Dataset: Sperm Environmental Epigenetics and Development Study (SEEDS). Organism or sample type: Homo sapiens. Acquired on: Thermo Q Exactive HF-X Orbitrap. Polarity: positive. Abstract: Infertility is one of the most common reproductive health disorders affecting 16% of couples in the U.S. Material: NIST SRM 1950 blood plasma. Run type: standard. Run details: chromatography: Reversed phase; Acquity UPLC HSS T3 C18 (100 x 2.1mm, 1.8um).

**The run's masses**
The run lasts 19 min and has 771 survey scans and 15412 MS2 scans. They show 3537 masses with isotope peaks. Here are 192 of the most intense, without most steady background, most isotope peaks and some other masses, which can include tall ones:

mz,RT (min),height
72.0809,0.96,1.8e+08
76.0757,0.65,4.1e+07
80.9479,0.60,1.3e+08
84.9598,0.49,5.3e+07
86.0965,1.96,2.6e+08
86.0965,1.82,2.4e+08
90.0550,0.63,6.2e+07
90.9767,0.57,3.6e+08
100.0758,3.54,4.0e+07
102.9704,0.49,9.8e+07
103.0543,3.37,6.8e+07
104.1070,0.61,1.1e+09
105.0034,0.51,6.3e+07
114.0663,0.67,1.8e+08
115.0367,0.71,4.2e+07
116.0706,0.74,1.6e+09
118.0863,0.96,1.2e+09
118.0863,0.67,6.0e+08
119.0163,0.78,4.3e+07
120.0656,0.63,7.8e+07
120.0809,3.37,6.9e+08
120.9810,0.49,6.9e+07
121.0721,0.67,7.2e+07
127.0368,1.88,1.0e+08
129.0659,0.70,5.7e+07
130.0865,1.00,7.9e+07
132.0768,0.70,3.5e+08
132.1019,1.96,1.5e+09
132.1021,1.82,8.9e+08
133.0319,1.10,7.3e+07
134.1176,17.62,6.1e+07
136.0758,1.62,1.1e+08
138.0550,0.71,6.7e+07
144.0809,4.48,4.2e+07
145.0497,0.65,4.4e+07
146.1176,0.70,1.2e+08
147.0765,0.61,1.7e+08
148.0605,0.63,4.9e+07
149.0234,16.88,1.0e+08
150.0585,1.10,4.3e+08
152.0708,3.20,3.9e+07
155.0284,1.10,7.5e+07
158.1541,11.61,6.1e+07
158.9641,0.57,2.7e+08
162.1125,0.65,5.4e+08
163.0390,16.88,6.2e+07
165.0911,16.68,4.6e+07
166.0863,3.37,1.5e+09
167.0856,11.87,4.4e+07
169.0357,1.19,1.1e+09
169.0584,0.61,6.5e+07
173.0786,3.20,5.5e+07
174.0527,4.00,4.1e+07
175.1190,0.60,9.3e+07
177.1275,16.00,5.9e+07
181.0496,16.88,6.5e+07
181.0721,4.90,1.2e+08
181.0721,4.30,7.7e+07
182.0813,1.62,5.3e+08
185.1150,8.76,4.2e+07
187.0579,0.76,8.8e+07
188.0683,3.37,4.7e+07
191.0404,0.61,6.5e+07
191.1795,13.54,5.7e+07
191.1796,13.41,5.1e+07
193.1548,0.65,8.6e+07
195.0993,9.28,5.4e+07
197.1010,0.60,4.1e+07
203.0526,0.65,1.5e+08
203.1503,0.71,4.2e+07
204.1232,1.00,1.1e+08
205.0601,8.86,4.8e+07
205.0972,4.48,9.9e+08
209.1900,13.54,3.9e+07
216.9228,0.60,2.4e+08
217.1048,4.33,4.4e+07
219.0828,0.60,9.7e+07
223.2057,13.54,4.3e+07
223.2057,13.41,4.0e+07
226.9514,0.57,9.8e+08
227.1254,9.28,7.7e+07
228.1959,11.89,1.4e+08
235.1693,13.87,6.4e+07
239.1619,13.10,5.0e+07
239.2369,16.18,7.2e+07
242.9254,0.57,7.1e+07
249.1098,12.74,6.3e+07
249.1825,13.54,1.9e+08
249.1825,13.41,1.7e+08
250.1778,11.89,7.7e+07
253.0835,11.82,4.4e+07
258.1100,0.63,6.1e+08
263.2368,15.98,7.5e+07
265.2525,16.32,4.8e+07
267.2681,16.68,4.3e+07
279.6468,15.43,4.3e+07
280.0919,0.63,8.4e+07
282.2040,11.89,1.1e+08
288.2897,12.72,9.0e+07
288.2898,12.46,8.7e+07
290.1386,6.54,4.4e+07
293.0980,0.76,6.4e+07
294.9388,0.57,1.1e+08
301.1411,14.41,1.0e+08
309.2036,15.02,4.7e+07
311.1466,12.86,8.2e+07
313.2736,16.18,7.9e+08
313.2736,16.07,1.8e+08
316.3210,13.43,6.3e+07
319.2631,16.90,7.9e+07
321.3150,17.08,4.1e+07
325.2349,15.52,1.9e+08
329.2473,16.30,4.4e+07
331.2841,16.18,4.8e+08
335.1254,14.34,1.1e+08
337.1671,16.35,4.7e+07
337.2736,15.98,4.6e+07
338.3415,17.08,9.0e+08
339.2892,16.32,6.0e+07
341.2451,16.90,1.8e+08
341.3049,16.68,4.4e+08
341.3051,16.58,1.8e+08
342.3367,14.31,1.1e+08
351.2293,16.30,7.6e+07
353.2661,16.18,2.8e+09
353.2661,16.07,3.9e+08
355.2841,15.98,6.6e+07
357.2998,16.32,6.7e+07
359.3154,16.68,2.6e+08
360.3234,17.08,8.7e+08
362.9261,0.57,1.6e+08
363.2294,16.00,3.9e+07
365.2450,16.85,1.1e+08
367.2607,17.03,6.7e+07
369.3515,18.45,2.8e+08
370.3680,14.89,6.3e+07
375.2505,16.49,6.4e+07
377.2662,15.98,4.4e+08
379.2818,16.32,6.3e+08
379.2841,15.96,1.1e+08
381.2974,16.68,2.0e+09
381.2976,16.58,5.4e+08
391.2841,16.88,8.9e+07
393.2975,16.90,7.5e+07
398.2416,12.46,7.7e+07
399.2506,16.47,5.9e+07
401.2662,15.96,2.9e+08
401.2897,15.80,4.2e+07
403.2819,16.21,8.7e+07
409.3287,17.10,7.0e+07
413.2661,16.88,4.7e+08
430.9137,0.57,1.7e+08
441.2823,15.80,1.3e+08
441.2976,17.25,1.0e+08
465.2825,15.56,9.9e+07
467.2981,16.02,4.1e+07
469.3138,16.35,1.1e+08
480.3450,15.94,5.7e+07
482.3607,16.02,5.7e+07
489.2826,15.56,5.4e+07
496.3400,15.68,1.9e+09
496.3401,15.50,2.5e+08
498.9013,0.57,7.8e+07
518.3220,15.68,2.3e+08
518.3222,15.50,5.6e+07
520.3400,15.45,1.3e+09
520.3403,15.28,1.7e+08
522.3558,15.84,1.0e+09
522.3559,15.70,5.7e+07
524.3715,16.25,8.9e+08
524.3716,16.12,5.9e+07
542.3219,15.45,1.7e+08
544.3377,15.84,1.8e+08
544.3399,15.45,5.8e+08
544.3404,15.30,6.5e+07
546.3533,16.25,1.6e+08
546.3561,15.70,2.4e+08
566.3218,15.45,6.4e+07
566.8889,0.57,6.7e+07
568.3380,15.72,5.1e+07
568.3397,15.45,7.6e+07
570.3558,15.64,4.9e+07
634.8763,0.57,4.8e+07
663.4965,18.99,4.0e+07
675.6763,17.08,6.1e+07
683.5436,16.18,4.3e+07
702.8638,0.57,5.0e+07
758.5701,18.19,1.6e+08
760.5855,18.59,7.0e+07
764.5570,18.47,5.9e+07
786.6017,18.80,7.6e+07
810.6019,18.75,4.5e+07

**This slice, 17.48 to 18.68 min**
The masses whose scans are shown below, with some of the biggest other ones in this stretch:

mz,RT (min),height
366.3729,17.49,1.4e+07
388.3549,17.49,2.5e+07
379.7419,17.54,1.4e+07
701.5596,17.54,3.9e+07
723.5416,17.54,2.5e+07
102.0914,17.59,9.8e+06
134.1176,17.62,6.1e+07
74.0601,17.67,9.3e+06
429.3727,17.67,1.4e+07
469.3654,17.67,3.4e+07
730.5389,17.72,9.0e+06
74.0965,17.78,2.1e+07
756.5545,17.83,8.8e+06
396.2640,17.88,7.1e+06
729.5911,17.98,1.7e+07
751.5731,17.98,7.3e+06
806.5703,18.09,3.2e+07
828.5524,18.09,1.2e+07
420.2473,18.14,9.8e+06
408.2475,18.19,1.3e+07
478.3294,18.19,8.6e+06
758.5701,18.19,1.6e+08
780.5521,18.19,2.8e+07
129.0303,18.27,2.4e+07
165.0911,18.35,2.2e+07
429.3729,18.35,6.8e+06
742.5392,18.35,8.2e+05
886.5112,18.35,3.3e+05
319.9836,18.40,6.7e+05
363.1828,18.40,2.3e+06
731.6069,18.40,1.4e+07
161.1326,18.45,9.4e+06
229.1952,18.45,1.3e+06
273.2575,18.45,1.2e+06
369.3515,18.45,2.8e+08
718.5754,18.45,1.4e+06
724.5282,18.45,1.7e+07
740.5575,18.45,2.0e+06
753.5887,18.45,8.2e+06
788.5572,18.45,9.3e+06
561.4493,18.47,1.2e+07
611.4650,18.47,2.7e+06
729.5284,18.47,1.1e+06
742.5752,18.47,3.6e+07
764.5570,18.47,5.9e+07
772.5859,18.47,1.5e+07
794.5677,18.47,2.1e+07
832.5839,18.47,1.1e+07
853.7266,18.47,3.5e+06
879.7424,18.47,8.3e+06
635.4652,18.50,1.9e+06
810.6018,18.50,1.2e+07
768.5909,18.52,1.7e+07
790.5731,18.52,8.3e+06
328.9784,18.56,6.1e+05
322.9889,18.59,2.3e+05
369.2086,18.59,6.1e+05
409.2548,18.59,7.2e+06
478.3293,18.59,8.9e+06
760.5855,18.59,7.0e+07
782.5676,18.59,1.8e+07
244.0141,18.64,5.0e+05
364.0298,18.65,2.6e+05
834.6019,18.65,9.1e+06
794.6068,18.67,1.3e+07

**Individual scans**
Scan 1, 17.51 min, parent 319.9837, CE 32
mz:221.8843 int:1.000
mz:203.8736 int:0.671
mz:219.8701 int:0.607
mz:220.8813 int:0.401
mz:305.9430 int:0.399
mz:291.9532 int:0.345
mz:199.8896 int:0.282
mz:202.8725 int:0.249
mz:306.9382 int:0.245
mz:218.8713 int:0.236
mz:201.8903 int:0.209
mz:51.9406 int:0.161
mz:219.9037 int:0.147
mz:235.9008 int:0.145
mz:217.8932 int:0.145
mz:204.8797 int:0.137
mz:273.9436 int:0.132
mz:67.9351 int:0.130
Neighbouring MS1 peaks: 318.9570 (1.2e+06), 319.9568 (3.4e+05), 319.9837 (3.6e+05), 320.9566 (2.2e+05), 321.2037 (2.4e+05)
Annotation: Reads as inorganic or metal-containing ion.

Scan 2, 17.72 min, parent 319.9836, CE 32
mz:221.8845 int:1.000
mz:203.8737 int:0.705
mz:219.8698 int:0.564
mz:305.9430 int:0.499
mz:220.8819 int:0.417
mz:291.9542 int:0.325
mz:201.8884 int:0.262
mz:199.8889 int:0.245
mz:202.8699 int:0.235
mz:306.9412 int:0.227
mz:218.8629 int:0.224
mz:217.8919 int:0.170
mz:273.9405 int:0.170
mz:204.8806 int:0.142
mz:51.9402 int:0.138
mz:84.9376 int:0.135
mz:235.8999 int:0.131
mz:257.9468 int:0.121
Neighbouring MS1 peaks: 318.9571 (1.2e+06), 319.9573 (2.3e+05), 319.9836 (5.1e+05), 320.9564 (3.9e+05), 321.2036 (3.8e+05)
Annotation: Reads as inorganic or metal-containing ion.

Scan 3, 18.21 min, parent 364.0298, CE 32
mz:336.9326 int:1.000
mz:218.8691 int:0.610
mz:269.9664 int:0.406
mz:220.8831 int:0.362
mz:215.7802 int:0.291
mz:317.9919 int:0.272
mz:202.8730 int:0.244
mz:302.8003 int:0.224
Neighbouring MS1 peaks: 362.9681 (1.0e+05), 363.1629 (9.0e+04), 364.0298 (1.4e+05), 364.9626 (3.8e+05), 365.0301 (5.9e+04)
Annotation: Reads as inorganic or metal-containing ion.

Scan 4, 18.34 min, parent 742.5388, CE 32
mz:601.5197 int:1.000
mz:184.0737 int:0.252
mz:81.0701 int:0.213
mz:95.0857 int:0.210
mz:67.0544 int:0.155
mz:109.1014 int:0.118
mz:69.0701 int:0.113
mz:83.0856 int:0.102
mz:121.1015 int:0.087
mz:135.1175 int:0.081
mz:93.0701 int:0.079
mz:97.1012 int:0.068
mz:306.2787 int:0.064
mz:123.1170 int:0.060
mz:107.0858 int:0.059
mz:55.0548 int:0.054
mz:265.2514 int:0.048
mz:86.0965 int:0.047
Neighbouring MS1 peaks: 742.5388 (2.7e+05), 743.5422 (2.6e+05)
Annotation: The ion is C41H77NO8P+. Class: Glycerophospholipids.
Assigned peaks:
- 55.0548: C4H7+
- 67.0544: C5H7+
- 69.0701: C5H9+
- 81.0701: C6H9+
- 83.0856: C6H11+
- 86.0965: C5H12N+
- 93.0701: C7H9+
- 95.0857: C7H11+
- 97.1012: C7H13+
- 107.0858: C8H11+
- 109.1014: C8H13+
- 121.1015: C9H13+
- 123.1170: C9H15+
- 135.1175: C10H15+
- 184.0737: C5H15NO4P+
- 306.2787: C20H36NO+
- 601.5197: C39H69O4+

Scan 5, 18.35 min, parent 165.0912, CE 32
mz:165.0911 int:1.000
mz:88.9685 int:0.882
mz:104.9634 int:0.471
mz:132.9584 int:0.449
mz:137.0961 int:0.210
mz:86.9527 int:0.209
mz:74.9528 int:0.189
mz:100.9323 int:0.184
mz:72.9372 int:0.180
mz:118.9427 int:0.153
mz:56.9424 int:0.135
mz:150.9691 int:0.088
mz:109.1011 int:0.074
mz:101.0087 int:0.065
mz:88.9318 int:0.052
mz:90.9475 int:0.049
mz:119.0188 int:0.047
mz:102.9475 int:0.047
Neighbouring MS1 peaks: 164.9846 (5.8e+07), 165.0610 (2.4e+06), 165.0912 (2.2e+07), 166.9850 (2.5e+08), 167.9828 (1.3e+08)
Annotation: Reads as inorganic or metal-containing ion. The spectrum may be mixed.

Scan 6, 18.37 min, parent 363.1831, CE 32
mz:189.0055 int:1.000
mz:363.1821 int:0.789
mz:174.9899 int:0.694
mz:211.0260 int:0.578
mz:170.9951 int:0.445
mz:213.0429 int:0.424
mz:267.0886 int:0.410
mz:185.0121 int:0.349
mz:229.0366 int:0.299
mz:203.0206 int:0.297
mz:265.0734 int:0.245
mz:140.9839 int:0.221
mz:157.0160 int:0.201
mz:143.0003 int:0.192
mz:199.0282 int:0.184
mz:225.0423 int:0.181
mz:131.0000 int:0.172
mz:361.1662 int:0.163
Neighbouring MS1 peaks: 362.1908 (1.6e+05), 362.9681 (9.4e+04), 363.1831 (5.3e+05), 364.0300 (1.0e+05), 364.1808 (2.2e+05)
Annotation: Reads as metal adduct ion.

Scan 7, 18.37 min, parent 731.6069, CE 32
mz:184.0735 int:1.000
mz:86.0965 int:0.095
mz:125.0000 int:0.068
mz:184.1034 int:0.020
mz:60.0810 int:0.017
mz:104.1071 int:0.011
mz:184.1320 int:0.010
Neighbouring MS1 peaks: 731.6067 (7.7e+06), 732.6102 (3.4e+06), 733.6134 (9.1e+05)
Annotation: SM 36:1;O2, C41H83N2O6P, [M+H]+; sphingomyelin by its class-specific fragments.
Assigned peaks:
- 86.0965: C5H12N+
- 125.0000: C2H6O4P+
- 184.0735: C5H15NO4P+

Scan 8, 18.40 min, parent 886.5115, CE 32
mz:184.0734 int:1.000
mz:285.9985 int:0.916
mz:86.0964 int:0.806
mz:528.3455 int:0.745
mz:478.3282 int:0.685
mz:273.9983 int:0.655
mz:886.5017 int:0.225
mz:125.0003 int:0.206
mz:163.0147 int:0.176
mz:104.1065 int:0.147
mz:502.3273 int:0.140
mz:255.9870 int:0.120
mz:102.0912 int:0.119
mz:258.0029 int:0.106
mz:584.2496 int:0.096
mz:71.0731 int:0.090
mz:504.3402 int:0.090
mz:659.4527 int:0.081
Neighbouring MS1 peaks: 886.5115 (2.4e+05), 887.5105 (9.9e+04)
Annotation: By mass alone: 102.0912 C5H12NO+, 86.0964 C5H12N+.

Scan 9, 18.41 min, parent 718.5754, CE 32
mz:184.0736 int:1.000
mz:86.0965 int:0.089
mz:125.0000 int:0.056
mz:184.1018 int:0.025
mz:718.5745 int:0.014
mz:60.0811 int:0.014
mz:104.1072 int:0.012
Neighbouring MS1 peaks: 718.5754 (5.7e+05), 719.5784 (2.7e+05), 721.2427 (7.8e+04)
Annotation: Lipid: PC O-32:1 (C40H80NO7P, [M+H]+). Only the total of carbons and double bonds is known.
Assigned peaks:
- 86.0965: C5H12N+
- 125.0000: C2H6O4P+
- 184.0736: C5H15NO4P+
- 718.5745: C40H81NO7P+ precursor

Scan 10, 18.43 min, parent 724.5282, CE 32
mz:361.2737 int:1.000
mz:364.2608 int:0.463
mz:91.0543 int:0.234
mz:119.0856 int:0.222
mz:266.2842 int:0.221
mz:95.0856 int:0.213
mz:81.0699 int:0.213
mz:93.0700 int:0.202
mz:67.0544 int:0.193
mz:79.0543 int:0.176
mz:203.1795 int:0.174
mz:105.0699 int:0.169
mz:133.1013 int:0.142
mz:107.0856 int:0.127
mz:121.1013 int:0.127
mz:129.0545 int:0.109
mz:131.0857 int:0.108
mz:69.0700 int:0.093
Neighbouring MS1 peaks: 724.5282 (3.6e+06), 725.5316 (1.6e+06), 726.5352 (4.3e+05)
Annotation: The ion is C41H75NO7P+. Class: Glycerophospholipids.
Assigned peaks:
- 67.0544: C5H7+
- 69.0700: C5H9+
- 79.0543: C6H7+
- 81.0699: C6H9+
- 91.0543: C7H7+
- 93.0700: C7H9+
- 95.0856: C7H11+
- 105.0699: C8H9+
- 107.0856: C8H11+
- 119.0856: C9H11+
- 121.1013: C9H13+
- 129.0545: C6H9O3+
- 131.0857: C10H11+
- 133.1013: C10H13+
- 203.1795: C15H23+
- 266.2842: C18H36N+
- 361.2737: C23H37O3+
- 364.2608: C18H39NO4P+

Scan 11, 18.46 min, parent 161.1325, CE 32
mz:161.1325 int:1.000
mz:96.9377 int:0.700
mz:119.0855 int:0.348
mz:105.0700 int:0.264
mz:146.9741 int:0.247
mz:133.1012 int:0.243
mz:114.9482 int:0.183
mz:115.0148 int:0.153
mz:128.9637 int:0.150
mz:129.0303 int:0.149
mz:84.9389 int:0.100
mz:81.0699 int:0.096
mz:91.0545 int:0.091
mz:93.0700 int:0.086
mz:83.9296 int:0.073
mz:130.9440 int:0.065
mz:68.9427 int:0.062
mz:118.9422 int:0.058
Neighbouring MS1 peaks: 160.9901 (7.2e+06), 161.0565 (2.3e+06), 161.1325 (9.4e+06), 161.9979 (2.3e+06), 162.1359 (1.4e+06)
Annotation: Best ion formula, uncertain: C12H17+. The spectrum may be mixed.

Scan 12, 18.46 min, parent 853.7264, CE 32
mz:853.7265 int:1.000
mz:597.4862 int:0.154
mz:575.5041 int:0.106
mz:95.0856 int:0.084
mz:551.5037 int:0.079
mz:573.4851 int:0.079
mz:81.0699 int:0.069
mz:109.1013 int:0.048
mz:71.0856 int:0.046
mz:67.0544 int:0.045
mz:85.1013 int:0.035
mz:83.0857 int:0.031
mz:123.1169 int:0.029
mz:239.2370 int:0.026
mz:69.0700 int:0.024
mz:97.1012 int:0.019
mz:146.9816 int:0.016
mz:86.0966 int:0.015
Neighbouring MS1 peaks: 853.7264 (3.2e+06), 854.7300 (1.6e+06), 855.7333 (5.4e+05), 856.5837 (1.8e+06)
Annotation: Best ion formula, uncertain: C53H98NaO6+.
Assigned peaks:
- 67.0544: C5H7+
- 69.0700: C5H9+
- 71.0856: C5H11+
- 81.0699: C6H9+
- 83.0857: C6H11+
- 85.1013: C6H13+
- 95.0856: C7H11+
- 97.1012: C7H13+
- 109.1013: C8H13+
- 123.1169: C9H15+
- 239.2370: C16H31O+
- 551.5037: C35H67O4+
- 573.4851: C35H66NaO4+
- 575.5041: C37H67O4+
- 597.4862: C37H66NaO4+
- 853.7265: C53H98NaO6+ precursor

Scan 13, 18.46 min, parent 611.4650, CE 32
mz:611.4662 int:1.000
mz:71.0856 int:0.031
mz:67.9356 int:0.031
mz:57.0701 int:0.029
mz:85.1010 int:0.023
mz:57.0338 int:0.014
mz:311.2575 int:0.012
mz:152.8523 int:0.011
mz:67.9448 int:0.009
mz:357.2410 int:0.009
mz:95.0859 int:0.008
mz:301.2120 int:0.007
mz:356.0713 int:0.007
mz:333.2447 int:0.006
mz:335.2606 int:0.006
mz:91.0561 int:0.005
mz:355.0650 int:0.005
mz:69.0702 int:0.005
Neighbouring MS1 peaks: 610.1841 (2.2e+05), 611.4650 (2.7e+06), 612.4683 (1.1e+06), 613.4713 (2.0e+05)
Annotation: By mass alone: 95.0859 C7H11+, 85.1010 C6H13+, 71.0856 C5H11+, 69.0702 C5H9+, 57.0701 C4H9+, 57.0338 C3H5O+.

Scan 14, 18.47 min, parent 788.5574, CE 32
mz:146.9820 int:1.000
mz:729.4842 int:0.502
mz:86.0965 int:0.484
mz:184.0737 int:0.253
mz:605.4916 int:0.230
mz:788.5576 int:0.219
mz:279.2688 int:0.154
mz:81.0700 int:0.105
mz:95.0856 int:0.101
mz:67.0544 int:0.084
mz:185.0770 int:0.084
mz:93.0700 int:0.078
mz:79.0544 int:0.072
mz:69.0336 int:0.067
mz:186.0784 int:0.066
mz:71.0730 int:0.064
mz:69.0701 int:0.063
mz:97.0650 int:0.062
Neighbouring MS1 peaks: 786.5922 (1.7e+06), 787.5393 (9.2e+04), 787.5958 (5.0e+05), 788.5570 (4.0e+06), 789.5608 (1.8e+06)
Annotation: Probably PC O-36:5, C44H80NO7P, as [M+Na]+.
Assigned peaks:
- 67.0544: C5H7+
- 69.0336: C4H5O+
- 69.0701: C5H9+
- 79.0544: C6H7+
- 81.0700: C6H9+
- 86.0965: C5H12N+
- 93.0700: C7H9+
- 95.0856: C7H11+
- 97.0650: C6H9O+
- 146.9820: C2H5NaO4P+
- 279.2688: C19H35O+
- 729.4842: C41H71NaO7P+ (loss of C3H9N)
- 788.5576: C44H80NNaO7P+ precursor

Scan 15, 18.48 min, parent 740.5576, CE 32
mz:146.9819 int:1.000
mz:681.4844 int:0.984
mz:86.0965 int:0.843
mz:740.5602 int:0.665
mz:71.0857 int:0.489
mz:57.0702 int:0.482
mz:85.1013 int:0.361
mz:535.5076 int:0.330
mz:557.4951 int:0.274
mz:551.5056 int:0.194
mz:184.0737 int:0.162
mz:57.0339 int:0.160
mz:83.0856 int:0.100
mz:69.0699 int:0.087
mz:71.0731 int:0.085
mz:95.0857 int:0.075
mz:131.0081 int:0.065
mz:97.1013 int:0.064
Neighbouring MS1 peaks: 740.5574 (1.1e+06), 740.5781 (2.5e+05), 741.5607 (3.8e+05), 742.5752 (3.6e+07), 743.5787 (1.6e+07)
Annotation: Comes out with scan 9, and the two masses fit one molecule, C40H80NO7P, as [M+H]+ there and [M+Na]+ here. Probably PC O-32:1, C40H80NO7P, as [M+Na]+.
Assigned peaks:
- 57.0339: C3H5O+
- 57.0702: C4H9+
- 69.0699: C5H9+
- 71.0857: C5H11+
- 83.0856: C6H11+
- 85.1013: C6H13+
- 86.0965: C5H12N+
- 95.0857: C7H11+
- 97.1013: C7H13+
- 146.9819: C2H5NaO4P+
- 551.5056: C35H67O4+
- 557.4951: C37H65O3+
- 681.4844: C37H71NaO7P+ (loss of C3H9N)
- 740.5602: C40H80NNaO7P+ precursor

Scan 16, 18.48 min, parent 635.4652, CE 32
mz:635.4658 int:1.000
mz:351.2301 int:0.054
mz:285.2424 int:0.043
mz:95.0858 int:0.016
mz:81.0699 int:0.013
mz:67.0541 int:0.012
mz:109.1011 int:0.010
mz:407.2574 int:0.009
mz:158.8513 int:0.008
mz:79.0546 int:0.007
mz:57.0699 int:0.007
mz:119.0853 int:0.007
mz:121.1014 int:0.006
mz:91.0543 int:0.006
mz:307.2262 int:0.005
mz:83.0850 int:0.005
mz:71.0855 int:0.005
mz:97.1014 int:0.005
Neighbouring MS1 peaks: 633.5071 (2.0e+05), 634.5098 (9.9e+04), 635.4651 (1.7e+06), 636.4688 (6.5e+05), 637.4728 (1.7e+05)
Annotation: Ranked ion formulas (unconfirmed): C34H68O8P+ 0.87; C39H64NaO5+ 0.09. Top candidate: [M+H]+ of C34H67O8P. Assuming C34H68O8P+: fragment formulas: 407.2574 C20H40O6P+, 351.2301 C17H36O5P+, 307.2262 C19H31O3+, 285.2424 C17H33O3+, 121.1014 C9H13+, 119.0853 C9H11+, 109.1011 C8H13+, 97.1014 C7H13+, 95.0858 C7H11+, 91.0543 C7H7+, 83.0850 C6H11+, 81.0699 C6H9+, 79.0546 C6H7+, 71.0855 C5H11+, 67.0541 C5H7+, 57.0699 C4H9+.

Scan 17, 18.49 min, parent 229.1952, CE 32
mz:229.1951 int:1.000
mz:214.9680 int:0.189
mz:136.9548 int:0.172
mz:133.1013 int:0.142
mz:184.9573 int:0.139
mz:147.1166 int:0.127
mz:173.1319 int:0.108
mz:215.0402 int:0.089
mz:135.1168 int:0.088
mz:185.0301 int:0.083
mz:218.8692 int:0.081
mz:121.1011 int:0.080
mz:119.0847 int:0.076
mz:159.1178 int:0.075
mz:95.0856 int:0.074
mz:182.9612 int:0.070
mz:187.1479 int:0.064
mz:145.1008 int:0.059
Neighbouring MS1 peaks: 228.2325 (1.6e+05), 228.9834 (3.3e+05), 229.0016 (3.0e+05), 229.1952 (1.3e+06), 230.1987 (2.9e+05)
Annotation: The ion is C17H25+. This scan alone may not settle the call.

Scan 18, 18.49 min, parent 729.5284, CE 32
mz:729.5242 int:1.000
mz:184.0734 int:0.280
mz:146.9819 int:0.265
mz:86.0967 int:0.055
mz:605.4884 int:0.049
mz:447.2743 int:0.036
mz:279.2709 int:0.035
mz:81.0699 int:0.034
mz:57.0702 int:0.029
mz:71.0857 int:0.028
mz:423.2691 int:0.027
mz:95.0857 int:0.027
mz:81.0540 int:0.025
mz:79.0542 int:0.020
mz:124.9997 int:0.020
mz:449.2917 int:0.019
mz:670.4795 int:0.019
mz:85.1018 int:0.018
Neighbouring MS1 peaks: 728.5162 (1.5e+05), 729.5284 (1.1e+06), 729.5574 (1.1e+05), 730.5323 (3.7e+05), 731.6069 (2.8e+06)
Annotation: By mass alone: 95.0857 C7H11+, 86.0967 C5H12N+, 85.1018 C6H13+, 81.0699 C6H9+, 79.0542 C6H7+, 71.0857 C5H11+, 57.0702 C4H9+.

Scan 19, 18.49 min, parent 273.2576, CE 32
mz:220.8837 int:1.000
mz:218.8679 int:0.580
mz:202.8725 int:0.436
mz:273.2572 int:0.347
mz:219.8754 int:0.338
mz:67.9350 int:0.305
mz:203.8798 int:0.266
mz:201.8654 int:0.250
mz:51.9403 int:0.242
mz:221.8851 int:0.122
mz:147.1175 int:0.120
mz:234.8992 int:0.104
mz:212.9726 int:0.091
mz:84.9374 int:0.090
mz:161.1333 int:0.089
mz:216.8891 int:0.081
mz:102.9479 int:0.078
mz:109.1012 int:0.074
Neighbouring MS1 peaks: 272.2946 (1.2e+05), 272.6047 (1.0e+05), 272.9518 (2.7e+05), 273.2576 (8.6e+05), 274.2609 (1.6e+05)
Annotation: By mass alone: 147.1175 C11H15+, 109.1012 C8H13+.

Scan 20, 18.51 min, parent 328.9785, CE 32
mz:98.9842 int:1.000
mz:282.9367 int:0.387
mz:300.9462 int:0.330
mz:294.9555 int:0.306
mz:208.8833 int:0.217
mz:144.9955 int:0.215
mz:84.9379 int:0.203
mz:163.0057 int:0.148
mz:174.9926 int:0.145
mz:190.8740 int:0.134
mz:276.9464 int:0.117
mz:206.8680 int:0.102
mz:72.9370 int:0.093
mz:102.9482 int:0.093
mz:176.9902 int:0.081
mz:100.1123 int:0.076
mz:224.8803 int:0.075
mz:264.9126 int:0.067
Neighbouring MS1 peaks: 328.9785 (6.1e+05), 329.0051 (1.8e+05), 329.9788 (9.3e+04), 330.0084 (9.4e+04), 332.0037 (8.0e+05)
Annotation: Reads as inorganic or metal-containing ion.

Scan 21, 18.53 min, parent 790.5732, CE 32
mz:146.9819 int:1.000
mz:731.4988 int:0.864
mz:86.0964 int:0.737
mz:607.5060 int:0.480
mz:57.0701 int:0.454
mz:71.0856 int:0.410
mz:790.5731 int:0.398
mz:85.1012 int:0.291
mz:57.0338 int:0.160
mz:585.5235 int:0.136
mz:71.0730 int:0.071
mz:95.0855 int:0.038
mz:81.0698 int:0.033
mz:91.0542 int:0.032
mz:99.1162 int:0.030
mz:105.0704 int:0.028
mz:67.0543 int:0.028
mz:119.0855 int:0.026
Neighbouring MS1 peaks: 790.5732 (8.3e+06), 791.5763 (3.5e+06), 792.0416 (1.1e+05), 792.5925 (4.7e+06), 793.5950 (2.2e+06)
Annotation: Ion C44H82NNaO7P+, likely [M+Na]+ of C44H82NO7P; structure open. Class: Glycerophospholipids.
Assigned peaks:
- 57.0338: C3H5O+
- 57.0701: C4H9+
- 71.0856: C5H11+
- 85.1012: C6H13+
- 86.0964: C5H12N+
- 146.9819: C2H5NaO4P+
- 731.4988: C41H73NaO7P+ (loss of C3H9N)
- 790.5731: C44H82NNaO7P+ precursor

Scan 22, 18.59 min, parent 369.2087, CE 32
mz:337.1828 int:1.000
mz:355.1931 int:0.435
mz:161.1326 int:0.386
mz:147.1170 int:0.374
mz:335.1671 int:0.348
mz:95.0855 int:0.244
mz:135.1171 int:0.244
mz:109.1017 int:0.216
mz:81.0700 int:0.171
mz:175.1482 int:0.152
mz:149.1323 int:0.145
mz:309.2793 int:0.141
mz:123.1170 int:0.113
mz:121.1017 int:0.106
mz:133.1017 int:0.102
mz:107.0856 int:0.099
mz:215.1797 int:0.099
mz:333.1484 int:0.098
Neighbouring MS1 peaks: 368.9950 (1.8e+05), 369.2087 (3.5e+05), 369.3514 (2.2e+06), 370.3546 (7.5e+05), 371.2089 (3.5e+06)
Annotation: Ranked ion formulas (unconfirmed): C20H33O4S+ 0.39. Neutral losses: CH4O to 337.1828. By mass alone: 161.1326 C12H17+, 149.1323 C11H17+, 147.1170 C11H15+, 135.1171 C10H15+, 133.1017 C10H13+, 123.1170 C9H15+, 121.1017 C9H13+, 109.1017 C8H13+, 107.0856 C8H11+, 95.0855 C7H11+, 81.0700 C6H9+. The spectrum may be mixed.

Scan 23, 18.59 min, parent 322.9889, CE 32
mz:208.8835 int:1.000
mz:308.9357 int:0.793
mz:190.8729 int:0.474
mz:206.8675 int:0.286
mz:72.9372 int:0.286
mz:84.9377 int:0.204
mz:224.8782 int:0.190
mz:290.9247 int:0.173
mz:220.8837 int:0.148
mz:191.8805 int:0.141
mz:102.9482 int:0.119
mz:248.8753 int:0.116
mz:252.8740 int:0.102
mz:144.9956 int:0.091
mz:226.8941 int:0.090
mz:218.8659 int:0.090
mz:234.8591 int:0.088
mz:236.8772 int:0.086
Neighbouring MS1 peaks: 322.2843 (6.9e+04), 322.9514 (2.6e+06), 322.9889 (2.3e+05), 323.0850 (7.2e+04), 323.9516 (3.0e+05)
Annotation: Reads as inorganic or metal-containing ion. The spectrum may be mixed.

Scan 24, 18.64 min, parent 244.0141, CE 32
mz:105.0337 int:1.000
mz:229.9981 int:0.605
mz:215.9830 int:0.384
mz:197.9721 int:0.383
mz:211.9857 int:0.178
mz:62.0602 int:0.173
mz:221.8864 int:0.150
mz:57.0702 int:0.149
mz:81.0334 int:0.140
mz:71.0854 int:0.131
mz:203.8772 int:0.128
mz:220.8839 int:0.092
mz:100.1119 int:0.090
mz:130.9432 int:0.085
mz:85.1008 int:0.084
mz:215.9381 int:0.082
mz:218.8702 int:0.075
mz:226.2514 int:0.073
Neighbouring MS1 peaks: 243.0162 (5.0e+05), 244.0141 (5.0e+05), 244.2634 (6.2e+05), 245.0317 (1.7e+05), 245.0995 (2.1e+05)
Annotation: Neutral losses: C2H4 to 215.9830, C2H6O to 197.9721. By mass alone: 62.0602 C2H8NO+. The spectrum may be mixed.

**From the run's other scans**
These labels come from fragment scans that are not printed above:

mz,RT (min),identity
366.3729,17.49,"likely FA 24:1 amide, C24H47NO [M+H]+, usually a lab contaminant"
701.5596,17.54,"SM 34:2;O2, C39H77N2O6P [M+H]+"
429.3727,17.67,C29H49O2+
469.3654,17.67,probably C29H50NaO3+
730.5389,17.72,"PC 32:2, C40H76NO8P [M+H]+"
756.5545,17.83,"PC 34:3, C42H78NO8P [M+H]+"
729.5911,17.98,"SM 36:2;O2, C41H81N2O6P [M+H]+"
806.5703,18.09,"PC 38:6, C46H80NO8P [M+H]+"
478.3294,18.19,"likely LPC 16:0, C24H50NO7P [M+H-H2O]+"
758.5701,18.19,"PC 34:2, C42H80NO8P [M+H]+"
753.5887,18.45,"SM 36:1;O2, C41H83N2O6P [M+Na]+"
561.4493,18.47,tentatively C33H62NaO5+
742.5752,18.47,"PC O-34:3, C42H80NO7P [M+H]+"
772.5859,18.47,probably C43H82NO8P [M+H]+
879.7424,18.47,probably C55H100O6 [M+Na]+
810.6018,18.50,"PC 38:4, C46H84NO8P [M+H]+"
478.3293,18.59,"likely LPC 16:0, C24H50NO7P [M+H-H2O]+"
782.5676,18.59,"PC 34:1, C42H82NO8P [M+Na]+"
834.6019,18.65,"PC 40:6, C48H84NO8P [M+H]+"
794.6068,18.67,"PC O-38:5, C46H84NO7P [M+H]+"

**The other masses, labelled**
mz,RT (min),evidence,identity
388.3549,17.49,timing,"probably [M+Na]+ of the molecule that gives 366.3729 (likely FA 24:1 amide), usually a lab contaminant"
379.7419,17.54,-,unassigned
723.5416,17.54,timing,probably [M+Na]+ of the molecule that gives 701.5596 (SM 34:2;O2)
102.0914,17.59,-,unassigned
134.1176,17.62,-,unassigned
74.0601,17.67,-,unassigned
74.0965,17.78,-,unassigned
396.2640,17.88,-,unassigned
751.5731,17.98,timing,probably [M+Na]+ of the molecule that gives 729.5911 (SM 36:2;O2)
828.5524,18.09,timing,probably [M+Na]+ of the molecule that gives 806.5703 (PC 38:6)
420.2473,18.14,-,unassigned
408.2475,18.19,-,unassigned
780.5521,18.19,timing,probably [M+Na]+ of the molecule that gives 758.5701 (PC 34:2)
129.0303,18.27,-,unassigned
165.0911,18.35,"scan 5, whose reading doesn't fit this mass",unassigned
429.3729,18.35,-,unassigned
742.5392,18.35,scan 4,C41H77NO8P+
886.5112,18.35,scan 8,unassigned
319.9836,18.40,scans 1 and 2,probably an inorganic or metal-containing ion
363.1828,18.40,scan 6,probably a metal adduct ion
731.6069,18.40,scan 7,"SM 36:1;O2, C41H83N2O6P [M+H]+"
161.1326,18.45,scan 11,tentatively C12H17+ (the spectrum may be mixed)
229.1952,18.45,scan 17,probably C17H25+
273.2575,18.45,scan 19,unassigned
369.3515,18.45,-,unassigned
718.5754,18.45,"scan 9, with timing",probably [M+H]+ of the molecule that gives 740.5575 (likely PC O-32:1)
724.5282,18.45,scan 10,C41H75NO7P+
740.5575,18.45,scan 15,"likely PC O-32:1, C40H80NO7P [M+Na]+"
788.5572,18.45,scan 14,"likely PC O-36:5, C44H80NO7P [M+Na]+"
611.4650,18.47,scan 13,unassigned
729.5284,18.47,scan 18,unassigned
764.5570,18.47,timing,probably [M+Na]+ of the molecule that gives 742.5752 (PC O-34:3)
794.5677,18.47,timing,probably [M+Na]+ of the molecule that gives 772.5859 (C43H82NO8P)
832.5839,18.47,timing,probably [M+Na]+ of the molecule that gives 810.6018 (PC 38:4)
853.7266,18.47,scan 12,tentatively C53H98NaO6+
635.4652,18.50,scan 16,unassigned
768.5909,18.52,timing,probably [M+H]+ of the molecule that gives 790.5731 (C44H82NO7P)
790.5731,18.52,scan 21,probably C44H82NO7P [M+Na]+
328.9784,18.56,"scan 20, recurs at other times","probably an inorganic or metal-containing ion (perhaps background, or a peak's tail)"
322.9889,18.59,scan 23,probably an inorganic or metal-containing ion
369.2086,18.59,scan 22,unassigned
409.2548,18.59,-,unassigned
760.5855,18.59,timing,probably [M+H]+ of the molecule that gives 782.5676 (PC 34:1)
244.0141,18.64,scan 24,unassigned
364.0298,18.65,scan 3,probably an inorganic or metal-containing ion

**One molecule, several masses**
- At 17.49 min, 2 masses probably come from one molecule, likely FA 24:1 amide (C24H47NO), usually a lab contaminant: 366.3729 [M+H]+ and 388.3549 [M+Na]+.
- At 17.54 min, 2 masses probably come from one molecule, SM 34:2;O2 (C39H77N2O6P): 701.5596 [M+H]+ and 723.5416 [M+Na]+.
- At 17.98 min, 2 masses probably come from one molecule, SM 36:2;O2 (C41H81N2O6P): 729.5911 [M+H]+ and 751.5731 [M+Na]+.
- At 18.09 min, 2 masses probably come from one molecule, PC 38:6 (C46H80NO8P): 806.5703 [M+H]+ and 828.5524 [M+Na]+.
- At 18.19 min, 2 masses probably come from one molecule, PC 34:2 (C42H80NO8P): 758.5701 [M+H]+ and 780.5521 [M+Na]+.
- At 18.45 min, 2 masses probably come from one molecule, likely PC O-32:1 (C40H80NO7P): 740.5575 [M+Na]+ and 718.5754 [M+H]+.
- At 18.47 min, 2 masses probably come from one molecule, PC O-34:3 (C42H80NO7P): 742.5752 [M+H]+ and 764.5570 [M+Na]+.
- At 18.47 min, 2 masses probably come from one molecule, C43H82NO8P: 772.5859 [M+H]+ and 794.5677 [M+Na]+.
- At 18.50 min, 2 masses probably come from one molecule, PC 38:4 (C46H84NO8P): 810.6018 [M+H]+ and 832.5839 [M+Na]+.
- At 18.52 min, 2 masses probably come from one molecule, C44H82NO7P: 790.5731 [M+Na]+ and 768.5909 [M+H]+.
- At 18.59 min, 2 masses probably come from one molecule, PC 34:1 (C42H82NO8P): 782.5676 [M+Na]+ and 760.5855 [M+H]+.